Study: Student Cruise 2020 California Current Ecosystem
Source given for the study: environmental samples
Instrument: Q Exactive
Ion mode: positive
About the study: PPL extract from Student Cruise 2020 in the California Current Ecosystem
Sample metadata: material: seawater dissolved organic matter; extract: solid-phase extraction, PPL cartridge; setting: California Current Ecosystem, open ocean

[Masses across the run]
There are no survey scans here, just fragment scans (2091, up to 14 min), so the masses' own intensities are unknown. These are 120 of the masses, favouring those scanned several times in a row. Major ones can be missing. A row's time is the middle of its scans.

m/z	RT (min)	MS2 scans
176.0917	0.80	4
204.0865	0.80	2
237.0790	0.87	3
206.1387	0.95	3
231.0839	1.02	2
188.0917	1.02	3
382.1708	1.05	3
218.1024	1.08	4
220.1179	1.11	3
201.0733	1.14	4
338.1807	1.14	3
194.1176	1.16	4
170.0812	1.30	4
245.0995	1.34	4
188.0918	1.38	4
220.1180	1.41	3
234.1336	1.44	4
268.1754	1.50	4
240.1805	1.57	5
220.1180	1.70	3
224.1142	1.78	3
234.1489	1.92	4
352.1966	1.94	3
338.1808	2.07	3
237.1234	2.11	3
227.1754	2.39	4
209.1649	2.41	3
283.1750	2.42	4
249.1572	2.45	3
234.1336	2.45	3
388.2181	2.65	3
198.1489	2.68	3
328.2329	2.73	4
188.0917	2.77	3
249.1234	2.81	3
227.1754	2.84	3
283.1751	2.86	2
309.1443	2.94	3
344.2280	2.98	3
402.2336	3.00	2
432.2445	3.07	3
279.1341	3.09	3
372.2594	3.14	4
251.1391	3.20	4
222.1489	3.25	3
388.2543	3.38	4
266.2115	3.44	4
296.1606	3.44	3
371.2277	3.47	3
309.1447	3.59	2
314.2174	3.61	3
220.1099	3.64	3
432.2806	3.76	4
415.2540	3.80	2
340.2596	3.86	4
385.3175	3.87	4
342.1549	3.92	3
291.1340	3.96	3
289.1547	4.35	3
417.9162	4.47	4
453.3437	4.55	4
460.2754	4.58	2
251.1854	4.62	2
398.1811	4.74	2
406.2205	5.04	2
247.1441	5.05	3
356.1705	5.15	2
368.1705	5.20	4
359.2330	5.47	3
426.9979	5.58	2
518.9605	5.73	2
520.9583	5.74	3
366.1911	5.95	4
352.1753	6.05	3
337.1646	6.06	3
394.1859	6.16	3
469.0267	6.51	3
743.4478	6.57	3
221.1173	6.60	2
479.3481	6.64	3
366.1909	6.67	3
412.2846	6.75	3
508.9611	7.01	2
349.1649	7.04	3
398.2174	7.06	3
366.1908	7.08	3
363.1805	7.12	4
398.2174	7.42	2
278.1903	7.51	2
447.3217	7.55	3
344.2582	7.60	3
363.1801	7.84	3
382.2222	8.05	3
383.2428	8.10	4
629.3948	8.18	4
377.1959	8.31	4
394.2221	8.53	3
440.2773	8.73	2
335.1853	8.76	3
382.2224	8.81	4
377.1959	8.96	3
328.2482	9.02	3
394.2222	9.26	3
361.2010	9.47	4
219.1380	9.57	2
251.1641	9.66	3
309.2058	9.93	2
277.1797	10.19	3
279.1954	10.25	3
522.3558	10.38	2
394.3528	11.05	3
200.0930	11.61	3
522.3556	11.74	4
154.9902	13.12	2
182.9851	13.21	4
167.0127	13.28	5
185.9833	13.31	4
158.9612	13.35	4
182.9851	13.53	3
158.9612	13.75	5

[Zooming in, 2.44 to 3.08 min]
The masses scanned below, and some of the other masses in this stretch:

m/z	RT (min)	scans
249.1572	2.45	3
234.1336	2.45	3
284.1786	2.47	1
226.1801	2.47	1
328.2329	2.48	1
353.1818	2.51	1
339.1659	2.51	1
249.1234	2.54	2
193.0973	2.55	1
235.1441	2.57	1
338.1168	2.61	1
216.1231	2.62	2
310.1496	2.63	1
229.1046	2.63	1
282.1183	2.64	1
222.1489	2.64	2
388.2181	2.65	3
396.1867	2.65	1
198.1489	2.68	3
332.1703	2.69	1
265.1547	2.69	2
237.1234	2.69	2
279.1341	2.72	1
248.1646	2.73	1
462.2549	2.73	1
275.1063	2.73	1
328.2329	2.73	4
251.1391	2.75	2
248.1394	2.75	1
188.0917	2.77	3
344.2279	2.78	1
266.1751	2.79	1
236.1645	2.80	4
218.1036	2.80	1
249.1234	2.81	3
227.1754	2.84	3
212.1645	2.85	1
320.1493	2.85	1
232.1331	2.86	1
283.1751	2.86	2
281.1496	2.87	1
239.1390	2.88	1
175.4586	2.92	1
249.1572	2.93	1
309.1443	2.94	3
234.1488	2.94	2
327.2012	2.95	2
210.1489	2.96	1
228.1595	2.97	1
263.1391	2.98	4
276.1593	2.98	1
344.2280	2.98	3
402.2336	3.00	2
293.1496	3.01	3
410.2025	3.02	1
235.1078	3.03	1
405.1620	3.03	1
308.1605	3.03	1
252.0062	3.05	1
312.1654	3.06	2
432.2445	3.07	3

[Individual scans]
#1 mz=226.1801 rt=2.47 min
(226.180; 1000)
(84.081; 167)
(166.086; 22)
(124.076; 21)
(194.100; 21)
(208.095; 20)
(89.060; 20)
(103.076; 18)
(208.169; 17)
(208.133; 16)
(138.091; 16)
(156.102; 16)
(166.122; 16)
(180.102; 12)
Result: Composition C13H24NO2+; not identified further.
Annotated peaks:
m/z 84.081 C5H10N+ (loss of C8H14O2)
m/z 103.076 C5H11O2+ (loss of C8H13N)
m/z 124.076 C7H10NO+ (loss of C6H14O)
m/z 138.091 C8H12NO+ (loss of C5H12O)
m/z 156.102 C8H14NO2+ (loss of C5H10)
m/z 166.122 C10H16NO+ (loss of C3H8O)
m/z 226.180 C13H24NO2+ precursor

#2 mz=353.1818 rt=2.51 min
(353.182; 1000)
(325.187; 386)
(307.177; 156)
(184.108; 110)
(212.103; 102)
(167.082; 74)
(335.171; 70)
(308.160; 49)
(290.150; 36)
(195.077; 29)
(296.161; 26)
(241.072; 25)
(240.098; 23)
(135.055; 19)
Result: Composition C16H25N4O5+; not identified further.
Annotated peaks:
m/z 135.055 C7H7N2O+
m/z 167.082 C8H11N2O2+ (loss of C8H14N2O3)
m/z 184.108 C8H14N3O2+ (loss of C8H11NO3)
m/z 195.077 C9H11N2O3+ (loss of C7H14N2O2)
m/z 212.103 C9H14N3O3+ (loss of C7H11NO2)
m/z 240.098 C10H14N3O4+ (loss of C6H11NO)
m/z 290.150 C15H20N3O3+ (loss of CH5NO2)
m/z 296.161 C14H22N3O4+ (loss of C2H3NO)
m/z 307.177 C15H23N4O3+ (loss of CH2O2)
m/z 325.187 C15H25N4O4+ (loss of CO)
m/z 335.171 C16H23N4O4+ (loss of H2O)
m/z 353.182 C16H25N4O5+ precursor

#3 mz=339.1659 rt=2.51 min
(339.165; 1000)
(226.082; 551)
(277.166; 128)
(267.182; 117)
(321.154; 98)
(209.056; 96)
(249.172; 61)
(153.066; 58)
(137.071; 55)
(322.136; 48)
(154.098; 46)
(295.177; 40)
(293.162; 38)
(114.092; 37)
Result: Ion formula probably C15H23N4O5+.
Annotated peaks:
m/z 114.092 C6H12NO+
m/z 137.071 C7H9N2O+
m/z 153.066 C7H9N2O2+ (loss of C8H14N2O3)
m/z 154.098 C7H12N3O+ (loss of C8H11NO4)
m/z 209.056 C9H9N2O4+ (loss of C6H14N2O)
m/z 226.082 C9H12N3O4+ (loss of C6H11NO)
m/z 249.172 C13H21N4O+ (loss of C2H2O4)
m/z 267.182 C13H23N4O2+ (loss of C2O3)
m/z 277.166 C14H21N4O2+ (loss of CH2O3)
m/z 293.162 C14H21N4O3+ (loss of CH2O2)
m/z 295.177 C14H23N4O3+ (loss of CO2)
m/z 339.165 C15H23N4O5+ precursor

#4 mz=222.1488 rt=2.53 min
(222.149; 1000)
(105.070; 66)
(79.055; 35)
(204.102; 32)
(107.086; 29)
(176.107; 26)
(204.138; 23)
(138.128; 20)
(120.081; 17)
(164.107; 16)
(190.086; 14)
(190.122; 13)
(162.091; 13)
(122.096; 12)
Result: Composition C13H20NO2+; not identified further.
Annotated peaks:
m/z 79.055 C6H7+ (loss of C7H13NO2)
m/z 105.070 C8H9+ (loss of C5H11NO2)
m/z 107.086 C8H11+ (loss of C5H9NO2)
m/z 120.081 C8H10N+ (loss of C5H10O2)
m/z 122.096 C8H12N+ (loss of C5H8O2)
m/z 138.128 C9H16N+ (loss of C4H4O2)
m/z 162.091 C10H12NO+ (loss of C3H8O)
m/z 164.107 C10H14NO+ (loss of C3H6O)
m/z 176.107 C11H14NO+ (loss of C2H6O)
m/z 190.122 C12H16NO+ (loss of CH4O)
m/z 204.138 C13H18NO+ (loss of H2O)
m/z 222.149 C13H20NO2+ precursor

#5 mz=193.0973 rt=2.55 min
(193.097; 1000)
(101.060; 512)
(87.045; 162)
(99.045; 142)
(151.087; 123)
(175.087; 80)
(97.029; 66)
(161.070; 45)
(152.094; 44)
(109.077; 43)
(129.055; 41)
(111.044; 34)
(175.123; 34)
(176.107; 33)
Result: Ion formula probably C10H13N2O2+.
Annotated peaks:
m/z 87.045 C4H7O2+ (loss of C6H6N2)
m/z 97.029 C5H5O2+ (loss of C5H8N2)
m/z 99.045 C5H7O2+ (loss of C5H6N2)
m/z 101.060 C5H9O2+ (loss of C5H4N2)
m/z 109.077 C6H9N2+ (loss of C4H4O2)
m/z 111.044 C6H7O2+ (loss of C4H6N2)
m/z 151.087 C8H11N2O+ (loss of C2H2O)
m/z 175.087 C10H11N2O+ (loss of H2O)
m/z 193.097 C10H13N2O2+ precursor

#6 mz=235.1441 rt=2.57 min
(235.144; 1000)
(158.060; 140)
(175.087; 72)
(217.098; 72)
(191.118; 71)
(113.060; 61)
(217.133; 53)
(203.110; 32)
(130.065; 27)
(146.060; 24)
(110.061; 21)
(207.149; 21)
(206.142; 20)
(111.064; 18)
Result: Composition C13H19N2O2+; not identified further.
Annotated peaks:
m/z 110.061 C6H8NO+ (loss of C7H11NO)
m/z 113.060 C6H9O2+ (loss of C7H10N2)
m/z 130.065 C9H8N+ (loss of C4H11NO2)
m/z 146.060 C9H8NO+ (loss of C4H11NO)
m/z 158.060 C10H8NO+
m/z 175.087 C10H11N2O+ (loss of C3H8O)
m/z 191.118 C11H15N2O+ (loss of C2H4O)
m/z 206.142 C12H18N2O+•
m/z 207.149 C12H19N2O+ (loss of CO)
m/z 217.133 C13H17N2O+ (loss of H2O)
m/z 235.144 C13H19N2O2+ precursor

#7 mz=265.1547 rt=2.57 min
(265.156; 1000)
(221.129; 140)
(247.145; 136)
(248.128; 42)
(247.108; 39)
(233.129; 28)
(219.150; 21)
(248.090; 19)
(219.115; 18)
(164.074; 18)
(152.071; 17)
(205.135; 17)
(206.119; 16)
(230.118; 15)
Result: Composition C14H21N2O3+; not identified further.
Annotated peaks:
m/z 152.071 C8H10NO2+ (loss of C6H11NO)
m/z 206.119 C12H16NO2+ (loss of C2H5NO)
m/z 219.150 C13H19N2O+ (loss of CH2O2)
m/z 221.129 C12H17N2O2+ (loss of C2H4O)
m/z 230.118 C14H16NO2+ (loss of H2O + NH3)
m/z 233.129 C13H17N2O2+ (loss of CH4O)
m/z 247.145 C14H19N2O2+ (loss of H2O)
m/z 265.156 C14H21N2O3+ precursor

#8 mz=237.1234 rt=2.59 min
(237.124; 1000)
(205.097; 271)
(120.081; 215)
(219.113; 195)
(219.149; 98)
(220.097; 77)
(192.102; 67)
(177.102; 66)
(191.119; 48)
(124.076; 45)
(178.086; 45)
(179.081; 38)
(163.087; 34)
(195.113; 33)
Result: Composition C12H17N2O3+; not identified further.
Annotated peaks:
m/z 120.081 C8H10N+ (loss of C4H7NO3)
m/z 124.076 C7H10NO+ (loss of C5H7NO2)
m/z 163.087 C9H11N2O+ (loss of C3H6O2)
m/z 177.102 C10H13N2O+ (loss of C2H4O2)
m/z 178.086 C10H12NO2+ (loss of C2H5NO)
m/z 179.081 C9H11N2O2+ (loss of C3H6O)
m/z 191.119 C11H15N2O+ (loss of CH2O2)
m/z 192.102 C11H14NO2+ (loss of CH3NO)
m/z 195.113 C10H15N2O2+ (loss of C2H2O)
m/z 205.097 C11H13N2O2+ (loss of CH4O)
m/z 219.113 C12H15N2O2+ (loss of H2O)
m/z 220.097 C12H14NO3+ (loss of NH3)
m/z 237.124 C12H17N2O3+ precursor

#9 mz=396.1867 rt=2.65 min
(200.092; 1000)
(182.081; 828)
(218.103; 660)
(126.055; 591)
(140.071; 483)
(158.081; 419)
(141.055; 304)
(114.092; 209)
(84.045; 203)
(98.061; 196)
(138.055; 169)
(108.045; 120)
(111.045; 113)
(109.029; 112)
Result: Likely formula C16H29NO10 ([M+H]+, ion C16H30NO10+).
Annotated peaks:
m/z 84.045 C4H6NO+
m/z 98.061 C5H8NO+
m/z 108.045 C6H6NO+
m/z 109.029 C6H5O2+
m/z 111.045 C6H7O2+
m/z 114.092 C6H12NO+
m/z 126.055 C6H8NO2+
m/z 138.055 C7H8NO2+
m/z 140.071 C7H10NO2+
m/z 141.055 C7H9O3+
m/z 158.081 C7H12NO3+
m/z 182.081 C9H12NO3+
m/z 200.092 C9H14NO4+ (loss of C7H16O6)
m/z 218.103 C9H16NO5+ (loss of C7H14O5)

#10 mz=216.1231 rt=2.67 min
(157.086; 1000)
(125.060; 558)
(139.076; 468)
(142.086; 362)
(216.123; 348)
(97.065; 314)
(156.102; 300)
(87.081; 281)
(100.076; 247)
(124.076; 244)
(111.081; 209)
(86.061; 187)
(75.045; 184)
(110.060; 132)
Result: Composition C10H18NO4+; not identified further.
Annotated peaks:
m/z 75.045 C3H7O2+ (loss of C7H11NO2)
m/z 86.061 C4H8NO+ (loss of C6H10O3)
m/z 87.081 C5H11O+ (loss of C5H7NO3)
m/z 97.065 C6H9O+ (loss of C4H9NO3)
m/z 100.076 C5H10NO+ (loss of C5H8O3)
m/z 110.060 C6H8NO+ (loss of C4H10O3)
m/z 111.081 C7H11O+ (loss of C3H7NO3)
m/z 124.076 C7H10NO+ (loss of C3H8O3)
m/z 125.060 C7H9O2+ (loss of C3H9NO2)
m/z 139.076 C8H11O2+ (loss of C2H7NO2)
m/z 142.086 C7H12NO2+ (loss of C3H6O2)
m/z 156.102 C8H14NO2+ (loss of C2H4O2)
m/z 157.086 C8H13O3+ (loss of C2H5NO)
m/z 216.123 C10H18NO4+ precursor

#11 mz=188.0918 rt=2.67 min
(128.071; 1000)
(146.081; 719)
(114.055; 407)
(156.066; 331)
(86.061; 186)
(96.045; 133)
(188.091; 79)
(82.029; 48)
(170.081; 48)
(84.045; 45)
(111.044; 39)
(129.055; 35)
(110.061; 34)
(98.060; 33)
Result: Composition C8H14NO4+; not identified further.
Annotated peaks:
m/z 82.029 C4H4NO+ (loss of C4H10O3)
m/z 84.045 C4H6NO+ (loss of C4H8O3)
m/z 86.061 C4H8NO+ (loss of C4H6O3)
m/z 96.045 C5H6NO+ (loss of C3H8O3)
m/z 114.055 C5H8NO2+ (loss of C3H6O2)
m/z 128.071 C6H10NO2+ (loss of C2H4O2)
m/z 146.081 C6H12NO3+ (loss of C2H2O)
m/z 156.066 C7H10NO3+ (loss of CH4O)
m/z 170.081 C8H12NO3+ (loss of H2O)
m/z 188.091 C8H14NO4+ precursor

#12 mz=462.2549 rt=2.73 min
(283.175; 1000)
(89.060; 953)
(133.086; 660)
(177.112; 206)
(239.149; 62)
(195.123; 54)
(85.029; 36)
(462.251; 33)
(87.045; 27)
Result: Likely formula C18H36O12 ([M+NH4]+, ion C18H40NO12+).
Candidates for C18H36O12 [M+NH4]+, with the chance of each:
OCCOCCOCCOCCOCCOCCOC1OC(CO)C(O)C(O)C1O (in silico), p=20%
none of these, p=80%
Annotated peaks:
m/z 89.060 C4H9O2+
m/z 177.112 C8H17O4+
m/z 195.123 C8H19O5+
m/z 239.149 C10H23O6+
m/z 283.175 C12H27O7+ (loss of C6H13NO5)
m/z 462.251 C18H40NO12+ precursor

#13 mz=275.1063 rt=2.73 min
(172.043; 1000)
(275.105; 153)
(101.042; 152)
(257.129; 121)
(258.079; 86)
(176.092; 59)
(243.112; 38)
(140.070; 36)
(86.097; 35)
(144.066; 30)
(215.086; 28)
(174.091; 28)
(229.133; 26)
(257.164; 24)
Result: Ion formula probably C11H19N2O4S+.
Annotated peaks:
m/z 101.042 C5H9S+ (loss of C6H10N2O4)
m/z 172.043 C7H10NO2S+ (loss of C4H9NO2)
m/z 176.092 C7H14NO4+ (loss of C4H5NS)
m/z 258.079 C11H16NO4S+ (loss of NH3)
m/z 275.105 C11H19N2O4S+ precursor

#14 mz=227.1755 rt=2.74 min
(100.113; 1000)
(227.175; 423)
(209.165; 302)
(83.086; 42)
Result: Composition C12H23N2O2+; not identified further.
Annotated peaks:
m/z 83.086 C6H11+ (loss of C6H12N2O2)
m/z 100.113 C6H14N+ (loss of C6H9NO2)
m/z 209.165 C12H21N2O+ (loss of H2O)
m/z 227.175 C12H23N2O2+ precursor

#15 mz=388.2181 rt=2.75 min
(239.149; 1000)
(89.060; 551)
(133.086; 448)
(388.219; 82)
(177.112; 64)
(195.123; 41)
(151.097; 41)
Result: Likely formula C15H30O10 ([M+NH4]+, ion C15H34NO10+). Class: Organooxygen compounds.
Candidates for C15H30O10 [M+NH4]+, with the chance of each:
OCCOCCOCCOCCOCCOC1OCC(O)C(O)C1O (in silico), p=16%
OCCOCCOCCOCCOCCOC1OC(CO)C(O)C1O (in silico), p=3%
none of these, p=81%
Annotated peaks:
m/z 89.060 C4H9O2+
m/z 151.097 C6H15O4+
m/z 177.112 C8H17O4+
m/z 195.123 C8H19O5+ (loss of C7H15NO5)
m/z 239.149 C10H23O6+ (loss of C5H11NO4)
m/z 388.219 C15H34NO10+ precursor

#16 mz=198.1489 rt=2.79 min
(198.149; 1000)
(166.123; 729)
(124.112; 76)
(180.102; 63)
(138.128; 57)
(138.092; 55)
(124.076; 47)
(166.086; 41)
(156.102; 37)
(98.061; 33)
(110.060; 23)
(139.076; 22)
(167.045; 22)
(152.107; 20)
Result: Composition C11H20NO2+; not identified further.
Annotated peaks:
m/z 98.061 C5H8NO+ (loss of C6H12O)
m/z 124.076 C7H10NO+ (loss of C4H10O)
m/z 124.112 C8H14N+ (loss of C3H6O2)
m/z 138.092 C8H12NO+ (loss of C3H8O)
m/z 138.128 C9H16N+ (loss of C2H4O2)
m/z 156.102 C8H14NO2+ (loss of C3H6)
m/z 166.123 C10H16NO+ (loss of CH4O)
m/z 198.149 C11H20NO2+ precursor

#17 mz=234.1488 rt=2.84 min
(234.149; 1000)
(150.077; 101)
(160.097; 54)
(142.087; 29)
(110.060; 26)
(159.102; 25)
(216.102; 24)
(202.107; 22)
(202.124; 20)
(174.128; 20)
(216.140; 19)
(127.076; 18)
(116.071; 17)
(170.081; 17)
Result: Ion formula probably C14H20NO2+.
Annotated peaks:
m/z 110.060 C6H8NO+ (loss of C8H12O)
m/z 116.071 C5H10NO2+ (loss of C9H10)
m/z 127.076 C7H11O2+ (loss of C7H9N)
m/z 142.087 C7H12NO2+ (loss of C7H8)
m/z 174.128 C12H16N+ (loss of C2H4O2)
m/z 202.124 C13H16NO+ (loss of CH4O)
m/z 216.140 C14H18NO+ (loss of H2O)
m/z 234.149 C14H20NO2+ precursor

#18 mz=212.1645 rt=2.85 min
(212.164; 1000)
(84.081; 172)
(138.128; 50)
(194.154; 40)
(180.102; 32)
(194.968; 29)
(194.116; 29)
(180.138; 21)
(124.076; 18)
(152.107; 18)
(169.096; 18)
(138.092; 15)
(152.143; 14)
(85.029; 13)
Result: Composition C12H22NO2+; not identified further.
Annotated peaks:
m/z 84.081 C5H10N+ (loss of C7H12O2)
m/z 85.029 C4H5O2+ (loss of C8H17N)
m/z 124.076 C7H10NO+ (loss of C5H12O)
m/z 138.092 C8H12NO+ (loss of C4H10O)
m/z 138.128 C9H16N+ (loss of C3H6O2)
m/z 152.107 C9H14NO+ (loss of C3H8O)
m/z 152.143 C10H18N+ (loss of C2H4O2)
m/z 180.138 C11H18NO+ (loss of CH4O)
m/z 194.154 C12H20NO+ (loss of H2O)
m/z 212.164 C12H22NO2+ precursor

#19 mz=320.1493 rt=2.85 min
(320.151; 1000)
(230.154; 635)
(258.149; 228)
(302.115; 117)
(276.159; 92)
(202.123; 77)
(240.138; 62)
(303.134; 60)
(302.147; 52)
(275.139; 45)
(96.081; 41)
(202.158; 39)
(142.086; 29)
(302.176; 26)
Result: Likely formula C17H21NO5 ([M+H]+, ion C17H22NO5+).
Annotated peaks:
m/z 96.081 C6H10N+
m/z 142.086 C7H12NO2+ (loss of C10H10O3)
m/z 202.123 C13H16NO+ (loss of C4H6O4)
m/z 230.154 C15H20NO+ (loss of C2H2O4)
m/z 258.149 C16H20NO2+ (loss of CH2O3)
m/z 302.115 C17H18O5+•
m/z 320.151 C17H22NO5+ precursor

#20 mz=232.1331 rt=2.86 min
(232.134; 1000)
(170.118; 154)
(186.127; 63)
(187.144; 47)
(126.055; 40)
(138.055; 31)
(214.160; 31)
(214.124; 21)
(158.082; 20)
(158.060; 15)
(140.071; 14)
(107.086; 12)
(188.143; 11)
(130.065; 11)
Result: Composition C14H18NO2+; not identified further.

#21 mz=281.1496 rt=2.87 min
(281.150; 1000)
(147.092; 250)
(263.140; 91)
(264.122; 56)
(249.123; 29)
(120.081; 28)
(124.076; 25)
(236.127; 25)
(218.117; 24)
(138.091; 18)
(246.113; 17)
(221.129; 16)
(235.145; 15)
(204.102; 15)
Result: Composition C14H21N2O4+; not identified further.
Annotated peaks:
m/z 120.081 C8H10N+ (loss of C6H11NO4)
m/z 124.076 C7H10NO+ (loss of C7H11NO3)
m/z 138.091 C8H12NO+ (loss of C6H9NO3)
m/z 147.092 C9H11N2+ (loss of C5H10O4)
m/z 204.102 C12H14NO2+ (loss of C2H7NO2)
m/z 218.117 C13H16NO2+ (loss of CH5NO2)
m/z 221.129 C12H17N2O2+ (loss of C2H4O2)
m/z 235.145 C13H19N2O2+ (loss of CH2O2)
m/z 246.113 C14H16NO3+ (loss of H2O + NH3)
m/z 263.140 C14H19N2O3+ (loss of H2O)
m/z 281.150 C14H21N2O4+ precursor

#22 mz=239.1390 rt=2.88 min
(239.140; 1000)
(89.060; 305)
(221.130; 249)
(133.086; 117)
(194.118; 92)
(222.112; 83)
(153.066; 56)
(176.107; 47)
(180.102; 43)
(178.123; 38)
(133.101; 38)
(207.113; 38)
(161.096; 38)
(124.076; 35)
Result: Likely formula C12H18N2O3 ([M+H]+, ion C12H19N2O3+).
Candidates for C12H18N2O3 [M+H]+, with the chance of each:
Secobarbital, C=CCC1(C(C)CCC)C(O)=NC(=O)N=C1O, p=45%
CC=C(C(C)=O)C(CC1CCNC1=O)NC=O, p=5%
none of these, p=50%
Annotated peaks:
m/z 124.076 C7H10NO+ (loss of C5H9NO2)
m/z 153.066 C7H9N2O2+ (loss of C5H10O)
m/z 161.096 C11H13O+ (loss of CH6N2O2)
m/z 176.107 C11H14NO+ (loss of CH5NO2)
m/z 178.123 C11H16NO+ (loss of CH3NO2)
m/z 180.102 C10H14NO2+ (loss of C2H5NO)
m/z 194.118 C11H16NO2+ (loss of CH3NO)
m/z 207.113 C11H15N2O2+ (loss of CH4O)
m/z 221.130 C12H17N2O2+ (loss of H2O)
m/z 239.140 C12H19N2O3+ precursor

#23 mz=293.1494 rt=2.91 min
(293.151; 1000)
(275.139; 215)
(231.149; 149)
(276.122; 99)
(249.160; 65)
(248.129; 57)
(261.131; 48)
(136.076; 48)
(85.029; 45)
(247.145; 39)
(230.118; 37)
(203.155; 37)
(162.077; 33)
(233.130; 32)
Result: Composition C15H21N2O4+; not identified further.
Annotated peaks:
m/z 85.029 C4H5O2+
m/z 136.076 C8H10NO+ (loss of C7H11NO3)
m/z 162.077 C6H12NO4+ (loss of C9H9N)
m/z 203.155 C13H19N2+ (loss of C2H2O4)
m/z 230.118 C14H16NO2+ (loss of CH5NO2)
m/z 231.149 C14H19N2O+ (loss of CH2O3)
m/z 247.145 C14H19N2O2+ (loss of CH2O2)
m/z 248.129 C14H18NO3+ (loss of CH3NO)
m/z 249.160 C14H21N2O2+ (loss of CO2)
m/z 275.139 C15H19N2O3+ (loss of H2O)
m/z 293.151 C15H21N2O4+ precursor

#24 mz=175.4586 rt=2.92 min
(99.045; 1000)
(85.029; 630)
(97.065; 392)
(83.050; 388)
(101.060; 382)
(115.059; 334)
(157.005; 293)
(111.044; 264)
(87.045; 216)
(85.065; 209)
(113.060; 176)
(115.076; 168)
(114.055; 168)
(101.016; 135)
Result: No annotation.

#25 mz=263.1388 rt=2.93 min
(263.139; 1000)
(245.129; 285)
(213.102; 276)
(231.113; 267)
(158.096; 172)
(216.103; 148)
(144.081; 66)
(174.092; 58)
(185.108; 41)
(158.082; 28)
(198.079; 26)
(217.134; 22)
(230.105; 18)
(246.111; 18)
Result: Composition C14H19N2O3+; not identified further.
Annotated peaks:
m/z 144.081 C10H10N+ (loss of C4H9NO3)
m/z 158.082 C7H12NO3+ (loss of C7H7N)
m/z 158.096 C11H12N+ (loss of C3H7NO3)
m/z 174.092 C11H12NO+ (loss of C3H7NO2)
m/z 185.108 C12H13N2+ (loss of C2H6O3)
m/z 213.102 C13H13N2O+
m/z 216.103 C13H14NO2+ (loss of CH5NO)
m/z 217.134 C13H17N2O+ (loss of CH2O2)
m/z 231.113 C13H15N2O2+ (loss of CH4O)
m/z 245.129 C14H17N2O2+ (loss of H2O)
m/z 263.139 C14H19N2O3+ precursor

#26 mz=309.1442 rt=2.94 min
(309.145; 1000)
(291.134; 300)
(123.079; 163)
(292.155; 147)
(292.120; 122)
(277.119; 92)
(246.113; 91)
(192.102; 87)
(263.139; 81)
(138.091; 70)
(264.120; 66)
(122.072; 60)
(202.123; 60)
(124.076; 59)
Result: Composition C15H21N2O5+; not identified further.
Annotated peaks:
m/z 124.076 C7H10NO+ (loss of C8H11NO4)
m/z 138.091 C8H12NO+ (loss of C7H9NO4)
m/z 192.102 C11H14NO2+ (loss of C4H7NO3)
m/z 202.123 C13H16NO+ (loss of C2H5NO4)
m/z 246.113 C14H16NO3+ (loss of CH5NO2)
m/z 263.139 C14H19N2O3+ (loss of CH2O2)
m/z 277.119 C14H17N2O4+ (loss of CH4O)
m/z 291.134 C15H19N2O4+ (loss of H2O)
m/z 292.120 C15H18NO5+ (loss of NH3)
m/z 309.145 C15H21N2O5+ precursor

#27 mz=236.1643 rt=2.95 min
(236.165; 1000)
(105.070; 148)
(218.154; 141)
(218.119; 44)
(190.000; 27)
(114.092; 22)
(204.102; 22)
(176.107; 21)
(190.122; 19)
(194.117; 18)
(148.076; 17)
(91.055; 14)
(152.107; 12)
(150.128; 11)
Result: Composition C14H22NO2+; not identified further.
Annotated peaks:
m/z 91.055 C7H7+ (loss of C7H15NO2)
m/z 105.070 C8H9+ (loss of C6H13NO2)
m/z 114.092 C6H12NO+ (loss of C8H10O)
m/z 148.076 C9H10NO+ (loss of C5H12O)
m/z 150.128 C10H16N+ (loss of C4H6O2)
m/z 152.107 C9H14NO+ (loss of C5H8O)
m/z 190.122 C12H16NO+ (loss of C2H6O)
m/z 218.154 C14H20NO+ (loss of H2O)
m/z 236.165 C14H22NO2+ precursor

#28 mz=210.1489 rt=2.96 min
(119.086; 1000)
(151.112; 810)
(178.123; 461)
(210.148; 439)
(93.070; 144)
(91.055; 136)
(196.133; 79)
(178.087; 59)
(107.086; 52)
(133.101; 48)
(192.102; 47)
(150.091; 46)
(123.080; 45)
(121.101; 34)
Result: Composition C12H20NO2+; not identified further.
Annotated peaks:
m/z 91.055 C7H7+ (loss of C5H13NO2)
m/z 93.070 C7H9+ (loss of C5H11NO2)
m/z 107.086 C8H11+ (loss of C4H9NO2)
m/z 119.086 C9H11+ (loss of C3H9NO2)
m/z 123.080 C8H11O+ (loss of C4H9NO)
m/z 150.091 C9H12NO+ (loss of C3H8O)
m/z 151.112 C10H15O+ (loss of C2H5NO)
m/z 178.123 C11H16NO+ (loss of CH4O)
m/z 196.133 C11H18NO2+ (loss of CH2)
m/z 210.148 C12H20NO2+ precursor

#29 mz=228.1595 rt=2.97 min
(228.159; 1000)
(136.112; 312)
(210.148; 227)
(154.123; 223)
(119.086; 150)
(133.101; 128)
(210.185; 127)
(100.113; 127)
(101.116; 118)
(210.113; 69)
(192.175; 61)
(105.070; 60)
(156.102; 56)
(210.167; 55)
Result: Likely formula C12H21NO3 ([M+H]+, ion C12H22NO3+).
Annotated peaks:
m/z 100.113 C6H14N+ (loss of C6H8O3)
m/z 105.070 C8H9+
m/z 119.086 C9H11+
m/z 136.112 C9H14N+ (loss of C3H8O3)
m/z 154.123 C9H16NO+ (loss of C3H6O2)
m/z 156.102 C8H14NO2+ (loss of C4H8O)
m/z 228.159 C12H22NO3+ precursor

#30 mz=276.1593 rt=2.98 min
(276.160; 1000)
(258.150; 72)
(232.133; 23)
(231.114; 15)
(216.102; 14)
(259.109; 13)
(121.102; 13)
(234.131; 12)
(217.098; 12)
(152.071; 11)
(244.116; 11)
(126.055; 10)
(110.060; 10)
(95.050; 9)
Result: Composition C16H22NO3+; not identified further.
Annotated peaks:
m/z 95.050 C6H7O+ (loss of C10H15NO2)
m/z 110.060 C6H8NO+ (loss of C10H14O2)
m/z 121.102 C9H13+ (loss of C7H9NO3)
m/z 126.055 C6H8NO2+ (loss of C10H14O)
m/z 152.071 C8H10NO2+ (loss of C8H12O)
m/z 216.102 C13H14NO2+ (loss of C3H8O)
m/z 258.150 C16H20NO2+ (loss of H2O)
m/z 276.160 C16H22NO3+ precursor

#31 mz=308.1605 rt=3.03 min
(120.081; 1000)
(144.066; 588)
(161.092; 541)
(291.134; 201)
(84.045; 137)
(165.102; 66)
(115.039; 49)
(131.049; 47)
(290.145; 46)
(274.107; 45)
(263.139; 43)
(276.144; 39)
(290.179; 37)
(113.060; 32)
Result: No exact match. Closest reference: Phe-Gln, NC(=O)CCC(NC(=O)C(N)Cc1ccccc1)C(=O)O ([M+H]+ 294.1448), shifted by +14.0157 (+CH2). Likely C15H21N3O4, observed as [M+H]+. The scaffold is a hypothesis.
Annotated peaks:
m/z 84.045 C4H6NO+
m/z 120.081 C8H10N+ (loss of C7H12N2O4)
m/z 131.049 C9H7O+ (loss of C6H15N3O3)
m/z 144.066 C6H10NO3+ (loss of C9H12N2O)
m/z 161.092 C6H13N2O3+ (loss of C9H9NO)
m/z 165.102 C9H13N2O+ (loss of C6H9NO3)
m/z 263.139 C14H19N2O3+ (loss of CH3NO)
m/z 291.134 C15H19N2O4+ (loss of NH3)

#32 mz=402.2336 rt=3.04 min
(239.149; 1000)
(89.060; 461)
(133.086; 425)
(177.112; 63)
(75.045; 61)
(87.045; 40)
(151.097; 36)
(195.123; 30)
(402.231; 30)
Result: Likely formula C16H32O10 ([M+NH4]+, ion C16H36NO10+).
Annotated peaks:
m/z 75.045 C3H7O2+
m/z 89.060 C4H9O2+
m/z 177.112 C8H17O4+
m/z 239.149 C10H23O6+ (loss of C6H13NO4)
m/z 402.231 C16H36NO10+ precursor

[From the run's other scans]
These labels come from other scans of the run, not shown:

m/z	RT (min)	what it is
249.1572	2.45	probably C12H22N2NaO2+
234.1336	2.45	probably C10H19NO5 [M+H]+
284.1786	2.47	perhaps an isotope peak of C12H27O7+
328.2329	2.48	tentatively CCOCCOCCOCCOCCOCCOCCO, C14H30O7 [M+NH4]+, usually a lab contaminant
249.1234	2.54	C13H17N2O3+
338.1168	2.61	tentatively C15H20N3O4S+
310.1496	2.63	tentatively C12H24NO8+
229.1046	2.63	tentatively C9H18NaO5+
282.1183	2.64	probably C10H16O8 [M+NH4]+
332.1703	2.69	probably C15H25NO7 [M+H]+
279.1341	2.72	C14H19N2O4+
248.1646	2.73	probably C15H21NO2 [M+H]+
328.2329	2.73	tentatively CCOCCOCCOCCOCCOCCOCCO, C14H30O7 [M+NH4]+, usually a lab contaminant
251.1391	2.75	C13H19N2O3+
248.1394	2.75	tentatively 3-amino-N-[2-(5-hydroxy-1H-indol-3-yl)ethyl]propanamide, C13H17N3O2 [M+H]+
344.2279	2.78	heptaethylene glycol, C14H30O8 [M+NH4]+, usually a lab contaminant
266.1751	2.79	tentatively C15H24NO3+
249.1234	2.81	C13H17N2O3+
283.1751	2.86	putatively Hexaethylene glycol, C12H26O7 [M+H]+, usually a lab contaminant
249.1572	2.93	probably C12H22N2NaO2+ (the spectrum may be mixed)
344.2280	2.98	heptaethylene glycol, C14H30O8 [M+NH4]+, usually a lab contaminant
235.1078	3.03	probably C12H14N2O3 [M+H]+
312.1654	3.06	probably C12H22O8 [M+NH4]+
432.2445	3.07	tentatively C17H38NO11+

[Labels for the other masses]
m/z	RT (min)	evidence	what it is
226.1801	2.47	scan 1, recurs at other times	C13H24NO2+ (perhaps background, or a peak's tail)
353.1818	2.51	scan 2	C16H25N4O5+
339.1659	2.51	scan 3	tentatively C15H23N4O5+
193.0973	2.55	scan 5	tentatively C10H13N2O2+
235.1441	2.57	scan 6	C13H19N2O2+
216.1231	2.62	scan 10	C10H18NO4+
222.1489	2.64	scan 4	C13H20NO2+
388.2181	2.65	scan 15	probably C15H30O10 [M+NH4]+
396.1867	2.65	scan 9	probably C16H29NO10 [M+H]+
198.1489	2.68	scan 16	C11H20NO2+
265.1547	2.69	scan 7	C14H21N2O3+
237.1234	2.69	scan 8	C12H17N2O3+
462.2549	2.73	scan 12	probably C18H36O12 [M+NH4]+
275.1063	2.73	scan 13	tentatively C11H19N2O4S+
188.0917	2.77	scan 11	C8H14NO4+
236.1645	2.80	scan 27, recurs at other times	C14H22NO2+ (perhaps background, or a peak's tail)
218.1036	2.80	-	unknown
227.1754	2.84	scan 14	C12H23N2O2+
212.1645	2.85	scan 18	C12H22NO2+
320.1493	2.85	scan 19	probably C17H21NO5 [M+H]+
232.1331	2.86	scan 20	probably C14H18NO2+
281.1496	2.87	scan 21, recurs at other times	C14H21N2O4+ (perhaps background, or a peak's tail)
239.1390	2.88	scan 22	probably C12H18N2O3 [M+H]+
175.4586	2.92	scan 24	unknown
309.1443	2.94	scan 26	C15H21N2O5+
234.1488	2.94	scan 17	tentatively C14H20NO2+
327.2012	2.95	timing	probably [M+H]+ of the molecule that gives 344.2280 (heptaethylene glycol), usually a lab contaminant
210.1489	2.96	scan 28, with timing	probably [M+H-H2O]+ of the molecule that gives 228.1595 (C12H21NO3)
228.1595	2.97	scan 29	probably C12H21NO3 [M+H]+
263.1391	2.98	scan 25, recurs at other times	C14H19N2O3+ (perhaps background, or a peak's tail)
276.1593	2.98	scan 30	C16H22NO3+
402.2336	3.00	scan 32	probably C16H32O10 [M+NH4]+
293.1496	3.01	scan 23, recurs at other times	C15H21N2O4+ (perhaps background, or a peak's tail)
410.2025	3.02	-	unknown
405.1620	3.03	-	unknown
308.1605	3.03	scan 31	probably C15H21N3O4 [M+H]+
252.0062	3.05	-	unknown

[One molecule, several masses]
- At 2.97 min, 2 masses probably come from one molecule, C12H21NO3: 228.1595 [M+H]+ and 210.1489 [M+H-H2O]+.
- At 2.98 min, 2 masses probably come from one molecule, heptaethylene glycol (C14H30O8), usually a lab contaminant: 344.2280 [M+NH4]+ and 327.2012 [M+H]+.